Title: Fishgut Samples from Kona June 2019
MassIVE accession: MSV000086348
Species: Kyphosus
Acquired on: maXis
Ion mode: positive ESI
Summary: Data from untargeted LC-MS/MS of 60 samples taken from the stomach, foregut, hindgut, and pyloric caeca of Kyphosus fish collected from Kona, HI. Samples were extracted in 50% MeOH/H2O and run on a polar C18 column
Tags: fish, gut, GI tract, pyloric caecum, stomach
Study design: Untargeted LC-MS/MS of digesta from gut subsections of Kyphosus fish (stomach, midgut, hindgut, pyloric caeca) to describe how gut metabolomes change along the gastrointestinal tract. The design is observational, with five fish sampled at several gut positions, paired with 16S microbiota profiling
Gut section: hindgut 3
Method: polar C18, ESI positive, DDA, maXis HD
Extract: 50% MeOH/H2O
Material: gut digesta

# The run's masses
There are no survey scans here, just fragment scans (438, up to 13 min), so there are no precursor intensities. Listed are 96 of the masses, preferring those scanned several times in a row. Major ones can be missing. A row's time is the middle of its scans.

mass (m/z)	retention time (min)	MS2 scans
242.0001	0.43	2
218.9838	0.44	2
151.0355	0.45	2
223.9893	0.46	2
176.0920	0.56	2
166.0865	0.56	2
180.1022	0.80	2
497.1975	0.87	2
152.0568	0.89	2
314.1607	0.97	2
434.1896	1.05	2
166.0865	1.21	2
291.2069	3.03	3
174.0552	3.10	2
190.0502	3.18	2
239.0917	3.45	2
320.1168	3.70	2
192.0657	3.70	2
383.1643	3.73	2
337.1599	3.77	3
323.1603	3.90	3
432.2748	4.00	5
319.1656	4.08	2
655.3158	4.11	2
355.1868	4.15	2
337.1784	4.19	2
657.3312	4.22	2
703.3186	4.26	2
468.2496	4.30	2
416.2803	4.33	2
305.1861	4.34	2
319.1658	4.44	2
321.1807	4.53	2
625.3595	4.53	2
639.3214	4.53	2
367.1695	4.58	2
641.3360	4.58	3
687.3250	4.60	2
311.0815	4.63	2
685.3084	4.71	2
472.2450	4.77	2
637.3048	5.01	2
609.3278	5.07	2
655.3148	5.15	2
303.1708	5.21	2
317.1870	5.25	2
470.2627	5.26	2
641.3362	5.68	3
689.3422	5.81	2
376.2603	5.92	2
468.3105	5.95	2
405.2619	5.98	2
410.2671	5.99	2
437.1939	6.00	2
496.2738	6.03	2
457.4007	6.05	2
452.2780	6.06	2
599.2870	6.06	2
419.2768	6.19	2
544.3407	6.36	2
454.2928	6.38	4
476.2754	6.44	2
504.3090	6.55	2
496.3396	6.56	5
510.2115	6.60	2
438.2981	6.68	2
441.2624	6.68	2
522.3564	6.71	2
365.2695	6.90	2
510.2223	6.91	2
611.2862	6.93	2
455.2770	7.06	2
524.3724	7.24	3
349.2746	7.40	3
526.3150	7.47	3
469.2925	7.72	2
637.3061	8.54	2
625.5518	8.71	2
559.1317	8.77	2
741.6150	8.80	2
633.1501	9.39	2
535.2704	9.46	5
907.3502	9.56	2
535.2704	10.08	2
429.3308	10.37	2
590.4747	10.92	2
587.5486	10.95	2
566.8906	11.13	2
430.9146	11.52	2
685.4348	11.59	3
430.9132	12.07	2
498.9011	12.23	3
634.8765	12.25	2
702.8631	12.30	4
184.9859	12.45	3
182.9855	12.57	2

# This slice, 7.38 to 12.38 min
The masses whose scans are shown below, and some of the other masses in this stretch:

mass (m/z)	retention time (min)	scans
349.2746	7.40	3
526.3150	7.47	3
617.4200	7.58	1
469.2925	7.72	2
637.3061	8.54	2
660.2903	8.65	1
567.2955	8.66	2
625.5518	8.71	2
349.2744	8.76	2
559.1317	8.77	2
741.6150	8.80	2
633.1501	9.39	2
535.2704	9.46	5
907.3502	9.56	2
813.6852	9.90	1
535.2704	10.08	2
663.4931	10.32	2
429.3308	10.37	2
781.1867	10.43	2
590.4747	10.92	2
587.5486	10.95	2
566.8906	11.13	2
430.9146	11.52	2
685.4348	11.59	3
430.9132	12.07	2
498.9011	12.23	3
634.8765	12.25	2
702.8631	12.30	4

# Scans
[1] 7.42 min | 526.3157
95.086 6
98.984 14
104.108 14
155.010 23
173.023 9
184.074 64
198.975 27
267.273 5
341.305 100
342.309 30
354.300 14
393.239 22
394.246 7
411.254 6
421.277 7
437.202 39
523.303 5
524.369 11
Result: Tentatively the lipid LPS 18:0 (C24H48NO9P, [M+H]+). (p = 0.51).
Peaks:
  393.239 = C19H38O6P+
  354.300 = C21H40NO3+
  341.305 = C21H41O3+
  184.074 = C5H15NO4P+
  155.010 = C3H8O5P+
  104.108 = C5H14NO+
  98.984 = H4O4P+
  95.086 = C7H11+

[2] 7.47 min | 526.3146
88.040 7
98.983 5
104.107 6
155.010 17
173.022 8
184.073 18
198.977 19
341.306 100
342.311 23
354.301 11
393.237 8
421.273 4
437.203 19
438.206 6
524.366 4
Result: Tentatively the lipid LPS 18:0 (C24H48NO9P, [M+H]+). (p = 0.52).
Peaks:
  421.273 = C21H42O6P+
  354.301 = C21H40NO3+
  341.306 = C21H41O3+
  184.073 = C5H15NO4P+
  173.022 = C3H10O6P+
  155.010 = C3H8O5P+
  104.107 = C5H14NO+
  88.040 = C3H6NO2+

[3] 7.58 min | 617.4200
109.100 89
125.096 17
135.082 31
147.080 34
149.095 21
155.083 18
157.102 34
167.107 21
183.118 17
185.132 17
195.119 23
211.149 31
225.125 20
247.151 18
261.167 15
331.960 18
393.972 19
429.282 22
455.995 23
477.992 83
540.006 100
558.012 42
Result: The ion is C40H57O5+. This scan alone may not settle the call.

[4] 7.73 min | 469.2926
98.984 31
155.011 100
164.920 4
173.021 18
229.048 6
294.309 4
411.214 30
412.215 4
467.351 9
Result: Tentatively the lipid LPG O-16:1 (C22H45O8P, [M+H]+). (p = 0.68).
Peaks:
  411.214 = C18H36O8P+ (loss of C4H10)
  229.048 = C6H14O7P+
  173.021 = C3H10O6P+
  155.011 = C3H8O5P+
  98.984 = H4O4P+

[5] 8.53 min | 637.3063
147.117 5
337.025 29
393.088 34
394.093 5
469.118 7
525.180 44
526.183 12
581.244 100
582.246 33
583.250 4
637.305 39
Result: Tentative composition C33H51O8P2+. (p = 0.58).
Peaks:
  637.305 = C33H51O8P2+ (precursor)
  581.244 = C29H43O8P2+ (loss of C4H8)
  525.180 = C25H35O8P2+
  469.118 = C21H27O8P2+
  393.088 = C15H23O8P2+
  337.025 = C11H15O8P2+
  147.117 = C11H15+
Chance of each structure for C33H50O8P2 [M+H]+:
  CC(C)(C)c1ccc(OP2(=O)OCC3(CO2)COP(=O)(Oc2ccc(C(C)(C)C)cc2C(C)(C)C)OC3)c(C(C)(C)C)c1 (0.47)
  not listed (0.53)

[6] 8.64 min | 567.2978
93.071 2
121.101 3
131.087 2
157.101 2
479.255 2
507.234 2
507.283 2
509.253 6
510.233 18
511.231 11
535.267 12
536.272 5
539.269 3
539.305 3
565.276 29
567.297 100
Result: Neutral losses: C2H4 to 539.269. Low-mass fragments fit 157.101 C12H13+, 121.101 C9H13+. No confident formula. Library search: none.

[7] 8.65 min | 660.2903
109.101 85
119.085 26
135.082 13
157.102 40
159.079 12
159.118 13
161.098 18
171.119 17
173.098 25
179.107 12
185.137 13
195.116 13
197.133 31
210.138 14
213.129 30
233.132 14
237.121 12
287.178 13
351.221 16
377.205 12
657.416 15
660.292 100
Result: Low-mass fragments fit 157.102 C12H13+, 119.085 C9H11+, 109.101 C8H13+. No confident formula. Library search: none.

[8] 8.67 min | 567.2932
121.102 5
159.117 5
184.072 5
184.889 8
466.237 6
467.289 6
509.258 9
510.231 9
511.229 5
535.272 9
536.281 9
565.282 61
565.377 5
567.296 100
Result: Low-mass fragments fit 159.117 C12H15+, 121.102 C9H13+. No confident formula. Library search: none.

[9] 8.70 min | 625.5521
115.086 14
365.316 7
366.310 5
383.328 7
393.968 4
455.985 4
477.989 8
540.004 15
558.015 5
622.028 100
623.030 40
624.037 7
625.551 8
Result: The ion is C37H73N2O5+. Much of the strong signal is not assigned to this ion.

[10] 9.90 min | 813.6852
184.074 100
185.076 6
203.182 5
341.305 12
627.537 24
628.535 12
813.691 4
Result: [M+H]+ of SM 42:2;O2, C47H93N2O6P (rule-based lipid annotation). Only the total of carbons and double bonds is known.
Peaks:
  813.691 = C47H94N2O6P+ (precursor)
  341.305 = C21H41O3+
  184.074 = C5H15NO4P+

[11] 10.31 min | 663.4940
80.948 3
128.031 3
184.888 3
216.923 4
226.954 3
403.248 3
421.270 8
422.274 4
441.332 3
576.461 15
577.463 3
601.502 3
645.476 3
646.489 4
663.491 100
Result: The ion is C36H68N2NaO7+. This scan alone may not settle the call.

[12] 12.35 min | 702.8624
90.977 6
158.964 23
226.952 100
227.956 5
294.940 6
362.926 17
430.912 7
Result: Reads as salt cluster ion. This scan alone may not settle the call. (p = 0.79)

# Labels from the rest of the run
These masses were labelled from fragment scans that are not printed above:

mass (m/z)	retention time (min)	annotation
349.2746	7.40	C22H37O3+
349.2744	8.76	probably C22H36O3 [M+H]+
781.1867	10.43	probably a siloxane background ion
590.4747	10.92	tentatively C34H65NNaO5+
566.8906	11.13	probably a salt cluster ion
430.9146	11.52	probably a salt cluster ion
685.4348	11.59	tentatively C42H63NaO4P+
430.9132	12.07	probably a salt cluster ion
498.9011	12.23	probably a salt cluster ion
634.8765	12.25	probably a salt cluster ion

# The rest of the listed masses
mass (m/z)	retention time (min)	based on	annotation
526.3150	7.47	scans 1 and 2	tentatively LPS 18:0, C24H48NO9P [M+H]+
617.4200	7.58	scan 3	probably C40H57O5+
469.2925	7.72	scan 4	tentatively LPG O-16:1, C22H45O8P [M+H]+
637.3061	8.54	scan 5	tentatively C33H51O8P2+
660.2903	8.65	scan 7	unassigned
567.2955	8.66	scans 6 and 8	unassigned
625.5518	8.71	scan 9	probably C37H73N2O5+ (the spectrum may be mixed)
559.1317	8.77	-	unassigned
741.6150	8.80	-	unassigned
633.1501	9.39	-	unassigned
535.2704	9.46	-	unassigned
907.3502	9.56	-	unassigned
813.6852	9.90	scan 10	SM 42:2;O2, C47H93N2O6P [M+H]+
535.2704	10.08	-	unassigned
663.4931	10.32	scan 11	probably C36H68N2NaO7+
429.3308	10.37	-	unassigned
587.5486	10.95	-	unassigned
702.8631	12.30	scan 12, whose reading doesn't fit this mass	unassigned